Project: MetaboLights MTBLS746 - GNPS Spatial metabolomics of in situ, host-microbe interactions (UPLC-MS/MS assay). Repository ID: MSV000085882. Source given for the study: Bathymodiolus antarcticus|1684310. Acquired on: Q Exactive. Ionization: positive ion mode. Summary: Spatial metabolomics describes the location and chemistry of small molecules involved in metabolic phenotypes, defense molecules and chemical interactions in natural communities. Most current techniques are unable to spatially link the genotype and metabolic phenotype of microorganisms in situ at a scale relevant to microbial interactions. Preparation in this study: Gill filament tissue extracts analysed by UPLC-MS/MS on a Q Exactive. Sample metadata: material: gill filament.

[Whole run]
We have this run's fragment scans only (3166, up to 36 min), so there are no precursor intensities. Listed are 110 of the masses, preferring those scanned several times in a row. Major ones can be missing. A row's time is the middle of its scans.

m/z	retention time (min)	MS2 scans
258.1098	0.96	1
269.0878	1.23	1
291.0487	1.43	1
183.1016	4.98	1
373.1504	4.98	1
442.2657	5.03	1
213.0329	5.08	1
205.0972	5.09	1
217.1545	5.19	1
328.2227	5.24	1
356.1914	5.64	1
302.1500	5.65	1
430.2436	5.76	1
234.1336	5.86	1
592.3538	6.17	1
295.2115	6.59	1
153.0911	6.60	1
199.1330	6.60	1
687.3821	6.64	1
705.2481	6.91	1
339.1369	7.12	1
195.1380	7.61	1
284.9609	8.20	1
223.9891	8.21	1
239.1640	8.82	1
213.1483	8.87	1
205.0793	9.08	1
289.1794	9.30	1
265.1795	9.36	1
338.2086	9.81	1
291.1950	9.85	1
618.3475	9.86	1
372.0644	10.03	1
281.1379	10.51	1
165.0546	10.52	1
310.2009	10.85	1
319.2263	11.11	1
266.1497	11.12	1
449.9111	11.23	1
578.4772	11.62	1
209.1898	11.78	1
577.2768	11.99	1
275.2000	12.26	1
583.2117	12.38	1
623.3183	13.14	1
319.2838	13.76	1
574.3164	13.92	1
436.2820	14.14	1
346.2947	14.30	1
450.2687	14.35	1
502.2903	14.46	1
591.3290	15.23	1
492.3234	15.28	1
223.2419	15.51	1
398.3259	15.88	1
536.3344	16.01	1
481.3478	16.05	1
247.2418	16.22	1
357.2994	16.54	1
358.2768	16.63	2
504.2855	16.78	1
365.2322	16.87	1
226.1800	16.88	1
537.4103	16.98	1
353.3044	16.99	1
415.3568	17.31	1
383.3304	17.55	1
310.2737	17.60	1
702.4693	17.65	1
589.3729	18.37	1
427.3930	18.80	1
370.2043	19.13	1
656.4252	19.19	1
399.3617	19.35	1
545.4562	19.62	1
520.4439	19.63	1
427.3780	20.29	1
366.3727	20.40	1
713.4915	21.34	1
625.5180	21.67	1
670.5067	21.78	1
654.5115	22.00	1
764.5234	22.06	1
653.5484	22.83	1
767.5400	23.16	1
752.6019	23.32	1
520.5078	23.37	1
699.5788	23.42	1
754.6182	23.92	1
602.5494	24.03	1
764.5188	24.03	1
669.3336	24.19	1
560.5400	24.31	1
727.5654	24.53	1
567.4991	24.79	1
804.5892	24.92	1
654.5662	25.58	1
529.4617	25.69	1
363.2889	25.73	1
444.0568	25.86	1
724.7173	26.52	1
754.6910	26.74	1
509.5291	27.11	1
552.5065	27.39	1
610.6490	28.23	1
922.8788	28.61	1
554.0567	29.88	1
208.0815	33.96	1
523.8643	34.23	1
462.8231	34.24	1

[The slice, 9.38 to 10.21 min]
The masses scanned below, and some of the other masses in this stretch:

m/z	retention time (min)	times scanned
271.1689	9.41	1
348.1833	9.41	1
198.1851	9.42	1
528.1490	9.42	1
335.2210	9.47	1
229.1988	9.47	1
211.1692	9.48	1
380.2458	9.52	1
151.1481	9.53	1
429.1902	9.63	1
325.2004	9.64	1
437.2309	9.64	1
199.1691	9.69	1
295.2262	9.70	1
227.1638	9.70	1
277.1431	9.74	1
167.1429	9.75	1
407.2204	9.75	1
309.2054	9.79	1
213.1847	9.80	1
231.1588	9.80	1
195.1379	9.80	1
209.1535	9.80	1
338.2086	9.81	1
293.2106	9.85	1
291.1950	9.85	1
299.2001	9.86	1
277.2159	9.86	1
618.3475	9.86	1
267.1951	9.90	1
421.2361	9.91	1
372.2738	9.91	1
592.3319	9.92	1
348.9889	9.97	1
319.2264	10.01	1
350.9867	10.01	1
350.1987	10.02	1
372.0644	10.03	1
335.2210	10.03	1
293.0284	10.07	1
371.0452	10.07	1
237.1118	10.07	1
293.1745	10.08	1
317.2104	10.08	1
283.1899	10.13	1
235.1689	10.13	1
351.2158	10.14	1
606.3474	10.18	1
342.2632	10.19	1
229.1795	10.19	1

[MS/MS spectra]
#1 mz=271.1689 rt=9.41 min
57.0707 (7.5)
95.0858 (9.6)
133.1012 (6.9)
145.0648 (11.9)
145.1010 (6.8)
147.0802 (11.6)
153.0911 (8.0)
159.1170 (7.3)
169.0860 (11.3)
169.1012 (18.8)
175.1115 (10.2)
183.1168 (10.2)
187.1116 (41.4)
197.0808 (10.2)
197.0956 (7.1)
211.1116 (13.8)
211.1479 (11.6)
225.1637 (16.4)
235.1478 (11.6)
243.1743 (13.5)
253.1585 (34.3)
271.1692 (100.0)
Composition C18H23O2+; not identified further. Estimated probability 0.99.
Peaks: 57.0707 C4H9+; 95.0858 C7H11+ (C11H12O2 lost); 133.1012 C10H13+ (C8H10O2 lost); 145.0648 C10H9O+ (C8H14O lost); 145.1010 C11H13+ (C7H10O2 lost); 147.0802 C10H11O+ (C8H12O lost); 153.0911 C9H13O2+ (C9H10 lost); 159.1170 C12H15+ (C6H8O2 lost); 169.1012 C13H13+ (C5H10O2 lost); 175.1115 C12H15O+ (C6H8O lost); 183.1168 C14H15+ (C4H8O2 lost); 187.1116 C13H15O+ (C5H8O lost); 197.0956 C14H13O+ (C4H10O lost); 211.1116 C15H15O+ (C3H8O lost); 211.1479 C16H19+ (C2H4O2 lost); 225.1637 C17H21+ (CH2O2 lost); 235.1478 C18H19+ (2 H2O lost); 243.1743 C17H23O+ (CO lost); 253.1585 C18H21O+ (H2O lost); 271.1692 C18H23O2+ precursor

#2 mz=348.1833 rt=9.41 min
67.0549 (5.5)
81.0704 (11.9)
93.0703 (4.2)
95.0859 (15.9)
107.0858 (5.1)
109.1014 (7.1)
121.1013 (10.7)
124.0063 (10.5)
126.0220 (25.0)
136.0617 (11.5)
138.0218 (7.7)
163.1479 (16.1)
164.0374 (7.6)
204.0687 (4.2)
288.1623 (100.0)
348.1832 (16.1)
Losses from the precursor: C2H4O2 to 288.1623. Low-mass fragments fit 136.0617 C5H6N5+, 121.1013 C9H13+, 109.1014 C8H13+, 107.0858 C8H11+, 95.0859 C7H11+, 81.0704 C6H9+, 67.0549 C5H7+. Candidate ion formulas, none certain: C18H27N3O2P+ 0.10. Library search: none.

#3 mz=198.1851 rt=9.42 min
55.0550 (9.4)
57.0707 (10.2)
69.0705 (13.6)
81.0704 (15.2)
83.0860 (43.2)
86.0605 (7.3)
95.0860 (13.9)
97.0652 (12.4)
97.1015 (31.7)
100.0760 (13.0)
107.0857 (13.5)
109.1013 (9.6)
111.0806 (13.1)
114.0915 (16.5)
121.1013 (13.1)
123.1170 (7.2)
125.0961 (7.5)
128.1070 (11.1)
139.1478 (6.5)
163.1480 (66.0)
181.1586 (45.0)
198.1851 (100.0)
Composition C12H24NO+; not identified further. Estimated probability 1.00.
Peaks: 55.0550 C4H7+ (C8H17NO lost); 57.0707 C4H9+ (C8H15NO lost); 69.0705 C5H9+ (C7H15NO lost); 81.0704 C6H9+ (C6H15NO lost); 83.0860 C6H11+ (C6H13NO lost); 86.0605 C4H8NO+ (C8H16 lost); 95.0860 C7H11+ (C5H13NO lost); 97.0652 C6H9O+ (C6H15N lost); 97.1015 C7H13+ (C5H11NO lost); 100.0760 C5H10NO+ (C7H14 lost); 107.0857 C8H11+; 109.1013 C8H13+ (C4H11NO lost); 111.0806 C7H11O+ (C5H13N lost); 114.0915 C6H12NO+ (C6H12 lost); 121.1013 C9H13+; 123.1170 C9H15+ (C3H9NO lost); 125.0961 C8H13O+ (C4H11N lost); 128.1070 C7H14NO+ (C5H10 lost); 139.1478 C10H19+ (C2H5NO lost); 163.1480 C12H19+ (H2O + NH3 lost); 181.1586 C12H21O+ (NH3 lost); 198.1851 C12H24NO+ precursor

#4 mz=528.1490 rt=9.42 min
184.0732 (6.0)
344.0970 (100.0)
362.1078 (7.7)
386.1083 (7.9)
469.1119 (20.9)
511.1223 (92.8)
No formula scored well. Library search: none.

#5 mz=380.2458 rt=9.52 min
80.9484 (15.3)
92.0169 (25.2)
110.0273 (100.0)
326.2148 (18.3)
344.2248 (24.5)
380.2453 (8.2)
Losses from the precursor: 2 H2O to 344.2248, 3 H2O to 326.2148. Candidate ion formulas, none certain: C18H38NO5S+ 0.33. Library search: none.

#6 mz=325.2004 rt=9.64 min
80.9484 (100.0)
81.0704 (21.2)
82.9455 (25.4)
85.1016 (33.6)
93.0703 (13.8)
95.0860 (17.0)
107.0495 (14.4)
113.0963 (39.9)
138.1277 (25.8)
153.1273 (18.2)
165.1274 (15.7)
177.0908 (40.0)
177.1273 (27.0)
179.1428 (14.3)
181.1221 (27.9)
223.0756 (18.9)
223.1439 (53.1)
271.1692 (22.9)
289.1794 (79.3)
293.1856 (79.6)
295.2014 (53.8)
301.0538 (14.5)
Best ion formula, uncertain: C18H29O5+.

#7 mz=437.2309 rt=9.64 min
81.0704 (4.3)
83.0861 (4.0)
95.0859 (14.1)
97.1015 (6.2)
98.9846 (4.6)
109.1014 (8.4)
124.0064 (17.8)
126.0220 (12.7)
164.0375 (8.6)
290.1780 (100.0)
Low-mass fragments fit 109.1014 C8H13+, 97.1015 C7H13+, 95.0859 C7H11+. No formula scored well. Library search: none.

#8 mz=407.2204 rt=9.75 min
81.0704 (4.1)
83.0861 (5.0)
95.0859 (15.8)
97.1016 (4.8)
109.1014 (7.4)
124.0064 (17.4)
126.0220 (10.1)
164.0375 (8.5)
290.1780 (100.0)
Best ion formula, uncertain: C18H35N2O6S+.

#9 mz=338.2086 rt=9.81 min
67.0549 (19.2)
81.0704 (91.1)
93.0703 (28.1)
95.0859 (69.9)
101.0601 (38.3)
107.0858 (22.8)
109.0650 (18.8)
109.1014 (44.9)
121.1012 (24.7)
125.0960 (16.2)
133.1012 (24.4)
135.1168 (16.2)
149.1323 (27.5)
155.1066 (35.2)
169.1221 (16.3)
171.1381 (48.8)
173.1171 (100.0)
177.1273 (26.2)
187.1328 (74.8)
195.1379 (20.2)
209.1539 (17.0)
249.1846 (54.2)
Low-mass fragments fit 173.1171 C9H17O3+, 171.1381 C10H19O2+, 155.1066 C9H15O2+, 135.1168 C10H15+, 133.1012 C10H13+, 125.0960 C8H13O+, 121.1012 C9H13+, 109.1014 C8H13+, 109.0650 C7H9O+, 107.0858 C8H11+, 101.0601 C5H9O2+, 95.0859 C7H11+, 93.0703 C7H9+, 81.0704 C6H9+, 67.0549 C5H7+. No formula scored well. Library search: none.

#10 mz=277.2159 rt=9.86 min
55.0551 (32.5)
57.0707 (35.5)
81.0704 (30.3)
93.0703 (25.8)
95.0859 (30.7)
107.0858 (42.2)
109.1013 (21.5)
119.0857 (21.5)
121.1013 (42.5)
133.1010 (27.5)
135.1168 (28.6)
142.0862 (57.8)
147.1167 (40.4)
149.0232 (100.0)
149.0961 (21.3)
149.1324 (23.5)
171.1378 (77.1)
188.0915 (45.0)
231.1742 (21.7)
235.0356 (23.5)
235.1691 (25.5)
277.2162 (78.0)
Composition C18H29O2+; not identified further. Estimated probability 1.00.
Peaks: 55.0551 C4H7+; 57.0707 C4H9+; 81.0704 C6H9+ (C12H20O2 lost); 93.0703 C7H9+ (C11H20O2 lost); 95.0859 C7H11+ (C11H18O2 lost); 107.0858 C8H11+ (C10H18O2 lost); 109.1013 C8H13+ (C10H16O2 lost); 119.0857 C9H11+ (C9H18O2 lost); 121.1013 C9H13+ (C9H16O2 lost); 133.1010 C10H13+ (C8H16O2 lost); 135.1168 C10H15+ (C8H14O2 lost); 147.1167 C11H15+ (C7H14O2 lost); 149.0961 C10H13O+ (C8H16O lost); 149.1324 C11H17+ (C7H12O2 lost); 171.1378 C10H19O2+ (C8H10 lost); 231.1742 C16H23O+ (C2H6O lost); 235.1691 C15H23O2+ (C3H6 lost); 277.2162 C18H29O2+ precursor

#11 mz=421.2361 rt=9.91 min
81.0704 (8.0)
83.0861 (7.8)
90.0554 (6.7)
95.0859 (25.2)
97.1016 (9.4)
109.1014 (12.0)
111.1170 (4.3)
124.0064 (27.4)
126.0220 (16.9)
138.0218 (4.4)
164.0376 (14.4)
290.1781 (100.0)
Low-mass fragments fit 109.1014 C8H13+, 97.1016 C7H13+, 95.0859 C7H11+, 90.0554 C3H8NO2+, 83.0861 C6H11+, 81.0704 C6H9+. Candidate ion formulas, none certain: C22H34ClN4O2+ 0.08. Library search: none.

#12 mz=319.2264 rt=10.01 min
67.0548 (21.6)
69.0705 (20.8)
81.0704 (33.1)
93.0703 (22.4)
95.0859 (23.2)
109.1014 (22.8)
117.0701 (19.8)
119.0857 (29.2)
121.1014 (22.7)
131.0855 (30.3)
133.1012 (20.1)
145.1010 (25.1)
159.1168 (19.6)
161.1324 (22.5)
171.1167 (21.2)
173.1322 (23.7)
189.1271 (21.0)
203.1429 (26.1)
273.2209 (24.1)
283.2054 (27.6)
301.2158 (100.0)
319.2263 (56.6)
[M+H-H2O]+ of C20H32O4; best candidate, uncertain: Prostaglandin A1, CCCCCC(O)C=CC1C=CC(=O)C1CCCCCCC(=O)O. Estimated probability 0.57.
Possible structures (probability): Prostaglandin A1, CCCCCC(O)C=CC1C=CC(=O)C1CCCCCCC(=O)O as [M+H-H2O]+ 0.57; CCCCCC(O)C=CC1=C(CCCCCCC(=O)O)CCC1=O as [M+H-H2O]+ 0.09; CCCCCC1C(=O)C=CC1C=CC(O)CCCCCCC(=O)O as [M+H-H2O]+ 0.04; CC1CCC2(CO)C(C(=O)O)=CCCC2C1(C)CCC(CO)CCO as [M+H-2H2O]+ 0.04; not listed 0.26
Peaks: 67.0548 C5H7+; 69.0705 C5H9+; 81.0704 C6H9+; 93.0703 C7H9+; 95.0859 C7H11+; 109.1014 C8H13+; 117.0701 C9H9+; 119.0857 C9H11+; 121.1014 C9H13+ (C11H18O3 lost); 131.0855 C10H11+ (C10H20O3 lost); 133.1012 C10H13+ (C10H18O3 lost); 145.1010 C11H13+ (C9H18O3 lost); 159.1168 C12H15+ (C8H16O3 lost); 161.1324 C12H17+ (C8H14O3 lost); 171.1167 C13H15+ (C7H16O3 lost); 173.1322 C13H17+ (C7H14O3 lost); 189.1271 C13H17O+ (C7H14O2 lost); 203.1429 C14H19O+ (C6H12O2 lost); 273.2209 C19H29O+ (CH2O2 lost); 283.2054 C20H27O+ (2 H2O lost); 319.2263 C20H31O3+ precursor

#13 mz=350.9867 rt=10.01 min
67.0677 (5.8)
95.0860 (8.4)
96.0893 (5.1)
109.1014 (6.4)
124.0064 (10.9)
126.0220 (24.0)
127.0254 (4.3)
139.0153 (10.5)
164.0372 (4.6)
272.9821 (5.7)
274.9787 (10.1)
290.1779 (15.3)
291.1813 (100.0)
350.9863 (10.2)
Best ion formula, uncertain: C9H18Cl3NaO4P+. The selected precursor is its M+2 isotope peak.

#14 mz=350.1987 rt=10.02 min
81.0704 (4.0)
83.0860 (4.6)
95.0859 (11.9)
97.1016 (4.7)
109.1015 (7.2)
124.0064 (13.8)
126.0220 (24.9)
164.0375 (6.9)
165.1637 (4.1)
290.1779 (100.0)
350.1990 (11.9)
Best ion formula, uncertain: C16H32NO5S+.

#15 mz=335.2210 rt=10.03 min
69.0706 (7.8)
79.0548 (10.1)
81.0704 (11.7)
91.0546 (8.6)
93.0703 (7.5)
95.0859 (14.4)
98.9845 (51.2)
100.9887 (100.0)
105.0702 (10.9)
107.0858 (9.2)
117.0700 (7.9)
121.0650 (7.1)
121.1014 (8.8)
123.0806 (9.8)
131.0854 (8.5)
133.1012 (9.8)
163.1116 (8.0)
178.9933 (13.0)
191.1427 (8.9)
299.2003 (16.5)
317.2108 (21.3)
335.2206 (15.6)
Best ion formula, uncertain: C20H31O4+. Much of the strong signal is not assigned to this ion.

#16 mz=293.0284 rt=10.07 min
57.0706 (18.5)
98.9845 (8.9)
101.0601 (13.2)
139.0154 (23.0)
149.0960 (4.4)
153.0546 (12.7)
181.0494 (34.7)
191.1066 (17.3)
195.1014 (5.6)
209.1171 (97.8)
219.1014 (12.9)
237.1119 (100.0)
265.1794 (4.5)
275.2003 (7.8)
Low-mass fragments fit 153.0546 C8H9O3+. No formula scored well. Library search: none.

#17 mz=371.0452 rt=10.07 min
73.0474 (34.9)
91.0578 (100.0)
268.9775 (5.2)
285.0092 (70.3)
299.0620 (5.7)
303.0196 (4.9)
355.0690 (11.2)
Reads as siloxane background ion. Estimated probability 0.95.

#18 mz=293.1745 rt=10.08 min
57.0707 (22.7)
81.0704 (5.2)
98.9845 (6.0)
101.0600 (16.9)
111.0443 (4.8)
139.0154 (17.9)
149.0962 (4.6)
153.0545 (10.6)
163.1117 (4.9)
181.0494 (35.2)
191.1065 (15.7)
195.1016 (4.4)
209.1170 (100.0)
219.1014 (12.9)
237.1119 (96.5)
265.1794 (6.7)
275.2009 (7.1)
Ion C17H25O4+, likely [M+H]+ of C17H24O4; structure open. Estimated probability 0.80.
Peaks: 57.0707 C4H9+; 81.0704 C6H9+; 101.0600 C5H9O2+ (C12H16O2 lost); 111.0443 C6H7O2+ (C11H18O2 lost); 149.0962 C10H13O+ (C7H12O3 lost); 153.0545 C8H9O3+ (C9H16O lost); 163.1117 C11H15O+ (C6H10O3 lost); 181.0494 C9H9O4+ (C8H16 lost); 191.1065 C12H15O2+ (C5H10O2 lost); 195.1016 C11H15O3+ (C6H10O lost); 209.1170 C12H17O3+ (C5H8O lost); 219.1014 C13H15O3+ (C4H10O lost); 237.1119 C13H17O4+ (C4H8 lost)

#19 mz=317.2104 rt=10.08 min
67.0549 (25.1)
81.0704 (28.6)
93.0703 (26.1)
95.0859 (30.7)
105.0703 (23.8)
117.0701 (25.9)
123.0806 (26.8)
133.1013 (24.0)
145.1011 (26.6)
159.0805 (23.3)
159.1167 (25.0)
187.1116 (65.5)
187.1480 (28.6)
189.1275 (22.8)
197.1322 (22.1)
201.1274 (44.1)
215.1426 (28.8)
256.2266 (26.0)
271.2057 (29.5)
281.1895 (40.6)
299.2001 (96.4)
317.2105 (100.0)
Composition C20H29O3+; not identified further. Estimated probability 0.99.
Peaks: 67.0549 C5H7+; 81.0704 C6H9+; 93.0703 C7H9+; 95.0859 C7H11+; 105.0703 C8H9+; 117.0701 C9H9+; 123.0806 C8H11O+ (C12H18O2 lost); 133.1013 C10H13+ (C10H16O3 lost); 145.1011 C11H13+ (C9H16O3 lost); 159.0805 C11H11O+ (C9H18O2 lost); 159.1167 C12H15+ (C8H14O3 lost); 187.1116 C13H15O+ (C7H14O2 lost); 187.1480 C14H19+ (C6H10O3 lost); 189.1275 C13H17O+ (C7H12O2 lost); 197.1322 C15H17+ (C5H12O3 lost); 201.1274 C14H17O+ (C6H12O2 lost); 215.1426 C15H19O+ (C5H10O2 lost); 271.2057 C19H27O+ (CH2O2 lost); 317.2105 C20H29O3+ precursor

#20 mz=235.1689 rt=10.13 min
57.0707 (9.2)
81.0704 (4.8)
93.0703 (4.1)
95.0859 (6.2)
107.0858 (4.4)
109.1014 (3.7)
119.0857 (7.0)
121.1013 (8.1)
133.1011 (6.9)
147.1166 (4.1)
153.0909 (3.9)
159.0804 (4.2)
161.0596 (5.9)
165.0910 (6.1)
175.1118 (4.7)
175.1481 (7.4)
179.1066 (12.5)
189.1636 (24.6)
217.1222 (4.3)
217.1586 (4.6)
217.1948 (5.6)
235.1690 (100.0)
Ion C15H23O2+, likely [M+H]+ of C15H22O2; structure open. Estimated probability 0.84.
Possible structures for C15H22O2 [M+H]+ (probability): Zizanoic acid, C=C1C2CCC(C(=O)O)C23CCC(C3)C1(C)C 0.14; C=C1C2CCC3(C2)C(C(=O)O)CCC3C1(C)C 0.05; not listed 0.81
Peaks: 57.0707 C4H9+ (C11H14O2 lost); 81.0704 C6H9+ (C9H14O2 lost); 93.0703 C7H9+ (C8H14O2 lost); 95.0859 C7H11+ (C8H12O2 lost); 107.0858 C8H11+ (C7H12O2 lost); 109.1014 C8H13+ (C7H10O2 lost); 119.0857 C9H11+ (C6H12O2 lost); 121.1013 C9H13+ (C6H10O2 lost); 133.1011 C10H13+ (C5H10O2 lost); 147.1166 C11H15+ (C4H8O2 lost); 153.0909 C9H13O2+ (C6H10 lost); 165.0910 C10H13O2+ (C5H10 lost); 175.1118 C12H15O+ (C3H8O lost); 175.1481 C13H19+ (C2H4O2 lost); 179.1066 C11H15O2+ (C4H8 lost); 189.1636 C14H21+ (CH2O2 lost); 217.1586 C15H21O+ (H2O lost); 235.1690 C15H23O2+ precursor

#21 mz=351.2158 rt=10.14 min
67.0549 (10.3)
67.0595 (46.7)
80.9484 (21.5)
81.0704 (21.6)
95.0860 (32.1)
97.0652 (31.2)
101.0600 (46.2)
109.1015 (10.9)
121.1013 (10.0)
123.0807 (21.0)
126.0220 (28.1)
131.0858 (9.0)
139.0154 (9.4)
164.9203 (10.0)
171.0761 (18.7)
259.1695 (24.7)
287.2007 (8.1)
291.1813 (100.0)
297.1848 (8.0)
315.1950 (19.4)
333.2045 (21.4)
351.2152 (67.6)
Losses from the precursor: 2 H2O to 315.1950. Low-mass fragments fit 131.0858 C10H11+, 123.0807 C8H11O+, 121.1013 C9H13+, 109.1015 C8H13+, 101.0600 C5H9O2+, 97.0652 C6H9O+, 95.0860 C7H11+, 81.0704 C6H9+. No formula scored well. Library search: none.

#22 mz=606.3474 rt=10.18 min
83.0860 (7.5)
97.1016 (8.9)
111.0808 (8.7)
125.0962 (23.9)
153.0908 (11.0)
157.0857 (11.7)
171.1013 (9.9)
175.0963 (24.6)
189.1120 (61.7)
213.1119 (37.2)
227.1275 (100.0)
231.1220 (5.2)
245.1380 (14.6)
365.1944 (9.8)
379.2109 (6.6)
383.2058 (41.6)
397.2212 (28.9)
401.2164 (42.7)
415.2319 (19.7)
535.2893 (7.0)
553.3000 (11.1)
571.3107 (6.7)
Best ion formula, uncertain: C29H52NO12+.
Peaks: 83.0860 C6H11+; 97.1016 C7H13+; 111.0808 C7H11O+; 125.0962 C8H13O+; 153.0908 C9H13O2+; 157.0857 C8H13O3+; 171.1013 C9H15O3+; 175.0963 C8H15O4+; 189.1120 C9H17O4+; 213.1119 C11H17O4+; 227.1275 C12H19O4+; 245.1380 C12H21O5+

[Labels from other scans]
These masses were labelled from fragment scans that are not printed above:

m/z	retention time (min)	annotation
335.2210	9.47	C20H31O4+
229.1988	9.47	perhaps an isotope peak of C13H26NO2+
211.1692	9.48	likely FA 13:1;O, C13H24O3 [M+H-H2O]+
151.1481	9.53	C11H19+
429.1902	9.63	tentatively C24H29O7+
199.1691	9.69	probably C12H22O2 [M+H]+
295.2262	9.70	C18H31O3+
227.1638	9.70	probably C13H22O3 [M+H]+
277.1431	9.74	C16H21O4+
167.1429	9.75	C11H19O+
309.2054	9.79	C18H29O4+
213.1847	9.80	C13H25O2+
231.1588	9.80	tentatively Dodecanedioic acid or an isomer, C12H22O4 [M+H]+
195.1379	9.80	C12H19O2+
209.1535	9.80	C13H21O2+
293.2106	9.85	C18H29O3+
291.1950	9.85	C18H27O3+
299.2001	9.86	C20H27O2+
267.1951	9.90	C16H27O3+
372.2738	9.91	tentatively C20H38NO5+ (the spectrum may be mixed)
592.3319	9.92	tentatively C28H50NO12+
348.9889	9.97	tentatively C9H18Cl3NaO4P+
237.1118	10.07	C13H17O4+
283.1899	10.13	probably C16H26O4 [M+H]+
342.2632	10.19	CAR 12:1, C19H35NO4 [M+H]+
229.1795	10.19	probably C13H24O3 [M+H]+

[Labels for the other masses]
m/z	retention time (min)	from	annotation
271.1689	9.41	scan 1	C18H23O2+
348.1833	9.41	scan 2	unknown
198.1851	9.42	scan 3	C12H24NO+
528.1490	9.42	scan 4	unknown
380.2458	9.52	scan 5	unknown
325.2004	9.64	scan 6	tentatively C18H29O5+
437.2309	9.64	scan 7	unknown
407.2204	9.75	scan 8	tentatively C18H35N2O6S+
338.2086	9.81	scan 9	unknown
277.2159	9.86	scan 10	C18H29O2+
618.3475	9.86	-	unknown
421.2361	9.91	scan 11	unknown
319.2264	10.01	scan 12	tentatively Prostaglandin A1, C20H32O4 [M+H-H2O]+
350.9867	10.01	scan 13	perhaps an isotope peak of C9H18Cl3NaO4P+
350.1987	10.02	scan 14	tentatively C16H32NO5S+
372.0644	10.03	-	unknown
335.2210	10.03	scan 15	tentatively C20H31O4+ (the spectrum may be mixed)
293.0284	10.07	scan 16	unknown
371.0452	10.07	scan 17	probably a siloxane background ion
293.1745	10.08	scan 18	probably C17H24O4 [M+H]+
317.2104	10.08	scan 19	C20H29O3+
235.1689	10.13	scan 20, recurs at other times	probably C15H22O2 [M+H]+ (perhaps background, or a peak's tail)
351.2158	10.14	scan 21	unknown
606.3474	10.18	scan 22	tentatively C29H52NO12+